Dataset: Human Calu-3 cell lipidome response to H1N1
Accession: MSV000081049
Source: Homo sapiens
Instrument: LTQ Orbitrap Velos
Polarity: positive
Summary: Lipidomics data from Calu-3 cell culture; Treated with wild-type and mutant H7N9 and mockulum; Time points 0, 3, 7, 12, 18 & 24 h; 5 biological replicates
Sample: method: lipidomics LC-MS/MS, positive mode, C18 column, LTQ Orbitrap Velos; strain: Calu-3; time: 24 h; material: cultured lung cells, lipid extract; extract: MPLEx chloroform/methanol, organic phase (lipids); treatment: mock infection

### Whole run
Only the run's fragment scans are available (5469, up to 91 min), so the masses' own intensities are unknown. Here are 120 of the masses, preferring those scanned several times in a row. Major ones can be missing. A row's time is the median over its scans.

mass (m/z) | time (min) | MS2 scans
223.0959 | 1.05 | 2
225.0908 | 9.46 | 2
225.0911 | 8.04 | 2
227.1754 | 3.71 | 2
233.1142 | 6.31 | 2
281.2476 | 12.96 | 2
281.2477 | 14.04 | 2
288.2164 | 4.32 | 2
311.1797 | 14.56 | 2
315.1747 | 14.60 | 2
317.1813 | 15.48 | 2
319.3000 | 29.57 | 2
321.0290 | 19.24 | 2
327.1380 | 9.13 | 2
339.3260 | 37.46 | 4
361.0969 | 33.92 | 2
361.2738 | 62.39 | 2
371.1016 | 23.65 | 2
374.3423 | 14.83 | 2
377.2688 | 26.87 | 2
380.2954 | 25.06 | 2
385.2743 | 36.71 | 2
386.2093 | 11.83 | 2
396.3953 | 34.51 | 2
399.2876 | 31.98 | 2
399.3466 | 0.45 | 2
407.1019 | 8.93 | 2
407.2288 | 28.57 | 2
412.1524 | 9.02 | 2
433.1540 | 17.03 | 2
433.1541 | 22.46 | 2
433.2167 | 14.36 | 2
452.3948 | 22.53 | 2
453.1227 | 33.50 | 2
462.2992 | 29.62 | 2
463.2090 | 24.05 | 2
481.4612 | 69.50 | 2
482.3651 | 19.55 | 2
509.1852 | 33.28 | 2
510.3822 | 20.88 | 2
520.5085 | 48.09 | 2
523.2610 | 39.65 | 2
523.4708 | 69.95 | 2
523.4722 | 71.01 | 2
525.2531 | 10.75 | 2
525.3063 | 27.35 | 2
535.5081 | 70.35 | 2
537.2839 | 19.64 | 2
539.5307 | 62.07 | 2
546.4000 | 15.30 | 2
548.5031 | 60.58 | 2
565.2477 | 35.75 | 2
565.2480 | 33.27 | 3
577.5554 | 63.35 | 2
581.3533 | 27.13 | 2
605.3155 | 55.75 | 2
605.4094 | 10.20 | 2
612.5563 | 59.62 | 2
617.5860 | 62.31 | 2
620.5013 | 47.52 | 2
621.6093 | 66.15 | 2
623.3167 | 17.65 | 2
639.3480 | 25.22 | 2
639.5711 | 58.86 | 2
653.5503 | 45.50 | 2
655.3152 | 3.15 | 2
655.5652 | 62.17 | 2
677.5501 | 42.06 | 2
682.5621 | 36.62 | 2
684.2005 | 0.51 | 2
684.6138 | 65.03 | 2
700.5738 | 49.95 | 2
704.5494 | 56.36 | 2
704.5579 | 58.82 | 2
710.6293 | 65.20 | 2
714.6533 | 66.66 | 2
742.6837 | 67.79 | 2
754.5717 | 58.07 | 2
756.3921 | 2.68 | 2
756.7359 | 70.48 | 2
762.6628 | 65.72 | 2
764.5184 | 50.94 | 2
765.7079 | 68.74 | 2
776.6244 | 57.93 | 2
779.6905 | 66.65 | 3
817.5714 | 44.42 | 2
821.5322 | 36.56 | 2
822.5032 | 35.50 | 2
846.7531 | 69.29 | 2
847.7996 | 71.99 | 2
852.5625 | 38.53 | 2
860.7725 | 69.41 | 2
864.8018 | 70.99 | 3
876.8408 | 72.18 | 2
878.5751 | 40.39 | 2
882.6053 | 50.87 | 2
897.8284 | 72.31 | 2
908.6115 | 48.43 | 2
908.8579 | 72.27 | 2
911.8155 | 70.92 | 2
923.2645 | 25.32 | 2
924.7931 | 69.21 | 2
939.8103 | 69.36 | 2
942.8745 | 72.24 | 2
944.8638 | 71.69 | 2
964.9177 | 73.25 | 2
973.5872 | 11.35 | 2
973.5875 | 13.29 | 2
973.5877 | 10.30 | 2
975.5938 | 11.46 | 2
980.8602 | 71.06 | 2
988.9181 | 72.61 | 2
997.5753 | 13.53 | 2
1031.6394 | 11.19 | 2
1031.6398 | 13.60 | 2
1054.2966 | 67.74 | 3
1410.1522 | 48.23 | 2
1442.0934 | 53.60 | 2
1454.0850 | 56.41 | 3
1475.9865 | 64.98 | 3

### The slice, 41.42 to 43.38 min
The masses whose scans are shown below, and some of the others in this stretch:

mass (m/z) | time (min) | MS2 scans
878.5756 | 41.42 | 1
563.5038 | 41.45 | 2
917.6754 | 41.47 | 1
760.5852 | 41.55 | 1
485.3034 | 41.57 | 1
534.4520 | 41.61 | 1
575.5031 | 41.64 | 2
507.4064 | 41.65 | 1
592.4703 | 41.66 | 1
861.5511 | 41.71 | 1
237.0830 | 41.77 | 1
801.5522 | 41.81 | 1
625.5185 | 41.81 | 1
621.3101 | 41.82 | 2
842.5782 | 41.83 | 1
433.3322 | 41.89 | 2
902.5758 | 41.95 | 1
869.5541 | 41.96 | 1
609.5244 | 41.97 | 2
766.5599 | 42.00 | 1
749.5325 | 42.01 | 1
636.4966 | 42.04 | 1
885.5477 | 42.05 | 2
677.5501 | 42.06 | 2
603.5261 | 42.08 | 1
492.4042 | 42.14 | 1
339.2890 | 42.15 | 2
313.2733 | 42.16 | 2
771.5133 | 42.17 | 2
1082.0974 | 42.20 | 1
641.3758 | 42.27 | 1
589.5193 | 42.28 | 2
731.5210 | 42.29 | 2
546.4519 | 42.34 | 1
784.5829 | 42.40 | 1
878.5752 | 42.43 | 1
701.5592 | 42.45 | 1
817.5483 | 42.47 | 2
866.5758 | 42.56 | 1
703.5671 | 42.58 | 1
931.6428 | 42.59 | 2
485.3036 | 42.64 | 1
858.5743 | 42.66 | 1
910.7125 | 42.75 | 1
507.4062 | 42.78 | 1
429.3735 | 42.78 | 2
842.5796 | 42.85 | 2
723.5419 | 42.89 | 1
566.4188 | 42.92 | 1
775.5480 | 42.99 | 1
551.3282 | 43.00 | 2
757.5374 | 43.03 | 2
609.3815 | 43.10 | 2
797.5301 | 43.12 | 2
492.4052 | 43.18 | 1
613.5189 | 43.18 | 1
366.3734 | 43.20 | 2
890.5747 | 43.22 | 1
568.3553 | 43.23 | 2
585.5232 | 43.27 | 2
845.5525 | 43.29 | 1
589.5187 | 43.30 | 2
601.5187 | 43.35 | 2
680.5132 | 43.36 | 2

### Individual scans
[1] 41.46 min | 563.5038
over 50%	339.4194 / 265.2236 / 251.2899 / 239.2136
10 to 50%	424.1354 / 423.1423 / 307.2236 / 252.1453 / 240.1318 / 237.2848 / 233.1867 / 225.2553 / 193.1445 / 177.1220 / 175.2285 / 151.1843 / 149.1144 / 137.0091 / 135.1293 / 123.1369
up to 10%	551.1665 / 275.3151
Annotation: Composition C36H67O4+; not identified further. This scan alone may not settle the call.

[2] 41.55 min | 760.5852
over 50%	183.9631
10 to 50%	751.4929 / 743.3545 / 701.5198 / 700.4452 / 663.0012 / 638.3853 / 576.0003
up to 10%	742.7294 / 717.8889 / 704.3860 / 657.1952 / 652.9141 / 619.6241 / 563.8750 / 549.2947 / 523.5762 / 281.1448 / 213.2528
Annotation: Composition C42H83NO8P+; not identified further.

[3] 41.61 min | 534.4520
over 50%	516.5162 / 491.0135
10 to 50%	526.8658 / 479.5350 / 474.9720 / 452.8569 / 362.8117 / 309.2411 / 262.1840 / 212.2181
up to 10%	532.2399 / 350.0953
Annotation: Tentative composition C33H60NO4+.

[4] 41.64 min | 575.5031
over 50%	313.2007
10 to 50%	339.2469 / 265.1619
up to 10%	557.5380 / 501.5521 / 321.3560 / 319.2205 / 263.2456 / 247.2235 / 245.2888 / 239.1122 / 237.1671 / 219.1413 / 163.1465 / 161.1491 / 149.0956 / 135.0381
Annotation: Composition C37H67O4+; not identified further. This scan alone may not settle the call. Some main peaks are unassigned, so the spectrum may be mixed.

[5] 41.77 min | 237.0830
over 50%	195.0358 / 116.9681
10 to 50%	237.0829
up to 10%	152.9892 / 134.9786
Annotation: Reads as inorganic or metal-containing ion. Confidence 0.93.

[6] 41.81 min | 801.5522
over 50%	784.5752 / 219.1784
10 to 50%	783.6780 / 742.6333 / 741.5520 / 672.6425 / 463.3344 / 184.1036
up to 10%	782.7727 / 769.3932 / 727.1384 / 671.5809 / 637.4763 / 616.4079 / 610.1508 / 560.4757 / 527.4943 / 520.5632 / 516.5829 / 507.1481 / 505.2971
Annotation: Tentative composition C48H73N4O6+. Some main peaks are unassigned, so the spectrum may be mixed.

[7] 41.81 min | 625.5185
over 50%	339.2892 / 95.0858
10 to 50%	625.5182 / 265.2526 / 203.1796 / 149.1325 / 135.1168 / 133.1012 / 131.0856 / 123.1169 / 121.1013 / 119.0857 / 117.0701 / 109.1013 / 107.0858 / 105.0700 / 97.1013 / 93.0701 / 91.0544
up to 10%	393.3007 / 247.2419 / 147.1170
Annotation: Tentative composition C41H69O4+.
Assigned peaks:
91.0544 = C7H7+
93.0701 = C7H9+
95.0858 = C7H11+
97.1013 = C7H13+
105.0700 = C8H9+
107.0858 = C8H11+
109.1013 = C8H13+
117.0701 = C9H9+
119.0857 = C9H11+
121.1013 = C9H13+
123.1169 = C9H15+
131.0856 = C10H11+
133.1012 = C10H13+
135.1168 = C10H15+
147.1170 = C11H15+
149.1325 = C11H17+
203.1796 = C15H23+
247.2419 = C18H31+
265.2526 = C18H33O+
339.2892 = C21H39O3+
393.3007 = C24H41O4+
625.5182 = C41H69O4+ (precursor)

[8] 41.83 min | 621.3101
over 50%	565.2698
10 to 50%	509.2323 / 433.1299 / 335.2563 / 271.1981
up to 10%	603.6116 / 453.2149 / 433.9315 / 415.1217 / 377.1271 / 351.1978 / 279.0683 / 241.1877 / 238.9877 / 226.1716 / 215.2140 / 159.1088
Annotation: Composition C33H51O7P2+; not identified further. This scan alone may not settle the call.

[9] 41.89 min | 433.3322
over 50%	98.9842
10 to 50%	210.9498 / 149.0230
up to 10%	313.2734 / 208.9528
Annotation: Tentative composition C27H45O4+. Some main peaks are unassigned, so the spectrum may be mixed.

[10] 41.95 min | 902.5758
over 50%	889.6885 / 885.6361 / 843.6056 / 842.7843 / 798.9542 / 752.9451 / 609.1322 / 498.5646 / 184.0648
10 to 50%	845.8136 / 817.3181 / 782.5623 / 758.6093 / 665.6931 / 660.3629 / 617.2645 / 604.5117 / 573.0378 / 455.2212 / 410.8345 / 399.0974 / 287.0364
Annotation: Tentative composition C47H85NO13P+.

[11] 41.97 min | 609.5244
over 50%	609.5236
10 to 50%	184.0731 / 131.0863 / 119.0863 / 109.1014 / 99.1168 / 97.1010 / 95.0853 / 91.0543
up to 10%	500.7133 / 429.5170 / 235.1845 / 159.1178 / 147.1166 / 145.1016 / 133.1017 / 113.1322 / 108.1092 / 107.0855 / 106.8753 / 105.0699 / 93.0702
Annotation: Fragments with one fitting formula: 147.1166 C11H15+, 145.1016 C11H13+, 133.1017 C10H13+, 119.0863 C9H11+, 113.1322 C8H17+, 109.1014 C8H13+, 107.0855 C8H11+, 105.0699 C8H9+, 99.1168 C7H15+, 97.1010 C7H13+, 95.0853 C7H11+, 93.0702 C7H9+, 91.0543 C7H7+. Often a marker: 91.0543 (benzyl or tropylium); isomers are possible. Formula: undetermined. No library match.

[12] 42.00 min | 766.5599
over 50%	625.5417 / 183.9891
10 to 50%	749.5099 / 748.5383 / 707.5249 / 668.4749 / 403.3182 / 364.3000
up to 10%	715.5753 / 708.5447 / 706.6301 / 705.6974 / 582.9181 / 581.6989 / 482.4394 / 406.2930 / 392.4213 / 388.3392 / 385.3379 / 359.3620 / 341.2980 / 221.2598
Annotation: Tentative composition C40H81NO10P+.

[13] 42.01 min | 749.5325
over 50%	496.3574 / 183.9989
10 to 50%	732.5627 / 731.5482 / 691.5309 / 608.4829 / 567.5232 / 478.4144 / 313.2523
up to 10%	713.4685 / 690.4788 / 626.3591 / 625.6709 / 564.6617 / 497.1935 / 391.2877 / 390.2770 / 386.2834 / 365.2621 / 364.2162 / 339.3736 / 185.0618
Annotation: Tentative composition C40H78O10P+. This scan alone may not settle the call.

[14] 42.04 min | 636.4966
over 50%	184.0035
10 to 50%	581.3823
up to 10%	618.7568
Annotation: Candidate ion formulas, none certain: C34H71NO7P+ 0.28. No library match.

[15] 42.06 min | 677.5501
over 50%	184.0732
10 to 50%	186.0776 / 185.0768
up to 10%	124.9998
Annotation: Reads as inorganic or metal-containing ion. This scan alone may not settle the call. Confidence 0.77.

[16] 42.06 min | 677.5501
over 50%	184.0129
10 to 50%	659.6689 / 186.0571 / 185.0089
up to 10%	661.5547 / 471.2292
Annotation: Reads as inorganic or metal-containing ion. This scan alone may not settle the call. Confidence 0.78.

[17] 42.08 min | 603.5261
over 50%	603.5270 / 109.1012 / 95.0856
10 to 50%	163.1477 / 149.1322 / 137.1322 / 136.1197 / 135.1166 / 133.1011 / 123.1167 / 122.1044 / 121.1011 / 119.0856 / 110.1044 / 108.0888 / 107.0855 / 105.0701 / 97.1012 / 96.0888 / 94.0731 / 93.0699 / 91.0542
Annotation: Fragments with one fitting formula: 163.1477 C12H19+, 149.1322 C11H17+, 137.1322 C10H17+, 135.1166 C10H15+, 133.1011 C10H13+, 123.1167 C9H15+, 121.1011 C9H13+, 119.0856 C9H11+, 109.1012 C8H13+, 107.0855 C8H11+, 105.0701 C8H9+, 97.1012 C7H13+, 95.0856 C7H11+, 93.0699 C7H9+, 91.0542 C7H7+. Candidate ion formulas, none certain: C39H72O2P+ 0.85. Top candidate: [M+H]+ of C39H71O2P. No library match.

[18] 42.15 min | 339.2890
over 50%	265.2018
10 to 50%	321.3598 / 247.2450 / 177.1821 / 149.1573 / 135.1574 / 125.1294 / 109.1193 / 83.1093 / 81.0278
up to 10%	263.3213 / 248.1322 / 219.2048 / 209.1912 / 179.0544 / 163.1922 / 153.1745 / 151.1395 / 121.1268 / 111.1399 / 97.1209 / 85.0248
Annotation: Composition C21H39O3+; not identified further. This scan alone may not settle the call.

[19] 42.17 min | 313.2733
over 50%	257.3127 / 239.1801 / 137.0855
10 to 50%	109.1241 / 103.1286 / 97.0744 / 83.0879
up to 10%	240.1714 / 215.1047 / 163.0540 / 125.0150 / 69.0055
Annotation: Composition C19H37O3+; not identified further. This scan alone may not settle the call. Some main peaks are unassigned, so the spectrum may be mixed.

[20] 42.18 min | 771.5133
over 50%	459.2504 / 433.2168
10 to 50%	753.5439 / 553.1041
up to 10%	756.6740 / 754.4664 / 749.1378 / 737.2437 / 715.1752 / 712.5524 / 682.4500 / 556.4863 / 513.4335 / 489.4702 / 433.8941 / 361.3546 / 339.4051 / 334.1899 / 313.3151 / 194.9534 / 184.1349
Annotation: Tentative composition C40H77NaO10P+. This scan alone may not settle the call.

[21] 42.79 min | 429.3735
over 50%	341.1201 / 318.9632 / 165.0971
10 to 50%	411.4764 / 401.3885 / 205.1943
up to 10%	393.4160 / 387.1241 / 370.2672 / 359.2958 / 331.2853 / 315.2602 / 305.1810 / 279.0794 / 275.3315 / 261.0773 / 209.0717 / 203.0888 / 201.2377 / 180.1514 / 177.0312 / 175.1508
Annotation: Composition C29H49O2+; not identified further. This scan alone may not settle the call. Some main peaks are unassigned, so the spectrum may be mixed.

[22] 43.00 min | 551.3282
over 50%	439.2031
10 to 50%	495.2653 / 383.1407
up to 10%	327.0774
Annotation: Tentatively bis(2,4-ditert-butylphenyl) phenyl phosphate, CC(C)(C)c1ccc(OP(=O)(Oc2ccccc2)Oc2ccc(C(C)(C)C)cc2C(C)(C)C)c(C(C)(C)C)c1 (C34H47O4P, [M+H]+). Confidence 0.55. Likely class: Organic phosphoric acids and derivatives.
Chance of each structure for C34H47O4P [M+H]+:
bis(2,4-ditert-butylphenyl) phenyl phosphate, CC(C)(C)c1ccc(OP(=O)(Oc2ccccc2)Oc2ccc(C(C)(C)C)cc2C(C)(C)C)c(C(C)(C)C)c1 (55%)
none of these (45%)
Assigned peaks:
383.1407 = C22H24O4P+
439.2031 = C26H32O4P+
495.2653 = C30H40O4P+

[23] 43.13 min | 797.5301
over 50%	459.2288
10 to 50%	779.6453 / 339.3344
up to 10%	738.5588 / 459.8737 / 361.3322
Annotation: Tentative composition C42H79NaO10P+. This ion alone may not settle the call.

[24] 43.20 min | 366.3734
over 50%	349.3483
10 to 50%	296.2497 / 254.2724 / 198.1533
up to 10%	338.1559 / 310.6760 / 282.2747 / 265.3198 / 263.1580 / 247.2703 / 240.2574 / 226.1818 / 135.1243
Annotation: Composition C24H48NO+; not identified further.

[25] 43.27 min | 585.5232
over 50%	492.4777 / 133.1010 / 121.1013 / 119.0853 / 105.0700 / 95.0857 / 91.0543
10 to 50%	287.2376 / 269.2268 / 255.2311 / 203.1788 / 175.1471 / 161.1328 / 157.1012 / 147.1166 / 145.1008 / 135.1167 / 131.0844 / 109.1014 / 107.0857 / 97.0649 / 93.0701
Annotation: Ion C39H69O3+, likely [M+H]+ of C39H68O3; structure open. Confidence 0.72.
Chance of each structure for C39H68O3 [M+H]+:
nonadecanoyl (5Z,8Z,11Z,14Z)-icosa-5,8,11,14-tetraenoate, CCCCCC=CCC=CCC=CCC=CCCCC(=O)OC(=O)CCCCCCCCCCCCCCCCCC (23%)
CCCCCC=CCC=CCC=CCC=CCCCC(=O)OCC(=O)CCCCCCCCCCCCCCCCC (in silico) (3%)
none of these (74%)
Assigned peaks:
91.0543 = C7H7+
93.0701 = C7H9+
95.0857 = C7H11+
97.0649 = C6H9O+
105.0700 = C8H9+
107.0857 = C8H11+
109.1014 = C8H13+
119.0853 = C9H11+
121.1013 = C9H13+
133.1010 = C10H13+
135.1167 = C10H15+
145.1008 = C11H13+
147.1166 = C11H15+
157.1012 = C12H13+
161.1328 = C12H17+
203.1788 = C15H23+
255.2311 = C16H31O2+
269.2268 = C20H29+
287.2376 = C20H31O+

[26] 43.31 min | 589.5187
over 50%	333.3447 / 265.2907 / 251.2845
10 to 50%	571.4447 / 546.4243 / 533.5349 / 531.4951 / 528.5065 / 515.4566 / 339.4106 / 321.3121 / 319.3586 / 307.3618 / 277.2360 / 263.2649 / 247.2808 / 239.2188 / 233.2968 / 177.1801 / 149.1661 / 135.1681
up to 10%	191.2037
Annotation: Composition C38H69O4+; not identified further. This scan alone may not settle the call.

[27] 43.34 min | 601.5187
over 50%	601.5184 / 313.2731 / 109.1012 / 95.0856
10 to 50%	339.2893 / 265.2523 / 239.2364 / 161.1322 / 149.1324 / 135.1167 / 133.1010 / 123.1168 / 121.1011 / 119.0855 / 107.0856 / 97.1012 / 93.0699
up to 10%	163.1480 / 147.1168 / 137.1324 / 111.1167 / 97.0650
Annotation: Tentative composition C39H69O4+.
Assigned peaks:
93.0699 = C7H9+
95.0856 = C7H11+
97.0650 = C6H9O+
97.1012 = C7H13+
107.0856 = C8H11+
109.1012 = C8H13+
111.1167 = C8H15+
119.0855 = C9H11+
121.1011 = C9H13+
123.1168 = C9H15+
133.1010 = C10H13+
135.1167 = C10H15+
137.1324 = C10H17+
147.1168 = C11H15+
149.1324 = C11H17+
161.1322 = C12H17+
163.1480 = C12H19+
239.2364 = C16H31O+
265.2523 = C18H33O+
313.2731 = C19H37O3+
339.2893 = C21H39O3+
601.5184 = C39H69O4+ (precursor)

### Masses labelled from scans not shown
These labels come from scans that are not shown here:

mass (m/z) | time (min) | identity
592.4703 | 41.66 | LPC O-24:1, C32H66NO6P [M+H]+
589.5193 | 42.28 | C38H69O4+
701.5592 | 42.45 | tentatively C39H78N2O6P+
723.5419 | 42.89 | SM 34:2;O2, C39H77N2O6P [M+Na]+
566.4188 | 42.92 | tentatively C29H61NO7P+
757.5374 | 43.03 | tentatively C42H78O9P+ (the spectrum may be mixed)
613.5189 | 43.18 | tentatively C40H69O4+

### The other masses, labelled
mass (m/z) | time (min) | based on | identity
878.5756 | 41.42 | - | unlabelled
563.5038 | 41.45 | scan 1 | probably C36H67O4+
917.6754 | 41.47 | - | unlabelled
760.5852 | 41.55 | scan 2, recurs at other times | probably C42H83NO8P+ (perhaps background, or a peak's tail)
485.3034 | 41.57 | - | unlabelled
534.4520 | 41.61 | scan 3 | tentatively C33H60NO4+
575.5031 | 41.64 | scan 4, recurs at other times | probably C37H67O4+ (the spectrum may be mixed) (perhaps background, or a peak's tail)
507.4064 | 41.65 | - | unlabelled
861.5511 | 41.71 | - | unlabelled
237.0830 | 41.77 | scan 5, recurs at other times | probably an inorganic or metal-containing ion (perhaps background, or a peak's tail)
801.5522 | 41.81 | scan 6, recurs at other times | tentatively C48H73N4O6+ (the spectrum may be mixed) (perhaps background, or a peak's tail)
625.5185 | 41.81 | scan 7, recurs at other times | tentatively C41H69O4+ (perhaps background, or a peak's tail)
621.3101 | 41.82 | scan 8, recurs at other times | probably C33H51O7P2+ (perhaps background, or a peak's tail)
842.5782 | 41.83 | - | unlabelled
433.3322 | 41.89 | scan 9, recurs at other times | tentatively C27H45O4+ (the spectrum may be mixed) (perhaps background, or a peak's tail)
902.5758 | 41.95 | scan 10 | tentatively C47H85NO13P+
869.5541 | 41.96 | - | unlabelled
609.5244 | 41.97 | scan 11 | unlabelled
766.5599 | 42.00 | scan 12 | tentatively C40H81NO10P+
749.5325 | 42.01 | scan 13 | tentatively C40H78O10P+
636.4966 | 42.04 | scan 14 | unlabelled
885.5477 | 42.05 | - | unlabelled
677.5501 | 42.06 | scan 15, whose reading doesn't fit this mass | unlabelled
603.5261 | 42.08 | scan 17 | unlabelled
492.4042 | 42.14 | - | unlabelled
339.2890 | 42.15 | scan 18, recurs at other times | probably C21H39O3+ (perhaps background, or a peak's tail)
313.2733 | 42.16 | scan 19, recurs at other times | probably C19H37O3+ (the spectrum may be mixed) (perhaps background, or a peak's tail)
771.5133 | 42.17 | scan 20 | tentatively C40H77NaO10P+
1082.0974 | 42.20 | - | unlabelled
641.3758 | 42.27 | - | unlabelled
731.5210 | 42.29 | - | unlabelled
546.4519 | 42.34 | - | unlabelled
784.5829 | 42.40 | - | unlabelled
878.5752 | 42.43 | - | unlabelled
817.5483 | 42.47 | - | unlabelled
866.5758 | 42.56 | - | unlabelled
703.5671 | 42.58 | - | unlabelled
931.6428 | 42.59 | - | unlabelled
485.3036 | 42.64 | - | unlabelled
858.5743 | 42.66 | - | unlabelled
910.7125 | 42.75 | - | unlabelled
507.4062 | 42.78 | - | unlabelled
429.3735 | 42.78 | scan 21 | probably C29H49O2+ (the spectrum may be mixed)
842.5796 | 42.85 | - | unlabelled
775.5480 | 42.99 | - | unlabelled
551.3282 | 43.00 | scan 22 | tentatively bis(2,4-ditert-butylphenyl) phenyl phosphate, C34H47O4P [M+H]+, usually a lab contaminant
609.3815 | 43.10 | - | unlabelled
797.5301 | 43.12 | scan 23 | tentatively C42H79NaO10P+
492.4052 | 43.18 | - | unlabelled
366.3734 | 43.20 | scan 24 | probably C24H48NO+
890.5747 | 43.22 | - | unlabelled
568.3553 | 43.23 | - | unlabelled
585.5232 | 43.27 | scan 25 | probably C39H68O3 [M+H]+
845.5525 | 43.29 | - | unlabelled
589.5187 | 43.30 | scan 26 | probably C38H69O4+
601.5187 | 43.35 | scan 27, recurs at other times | tentatively C39H69O4+ (perhaps background, or a peak's tail)
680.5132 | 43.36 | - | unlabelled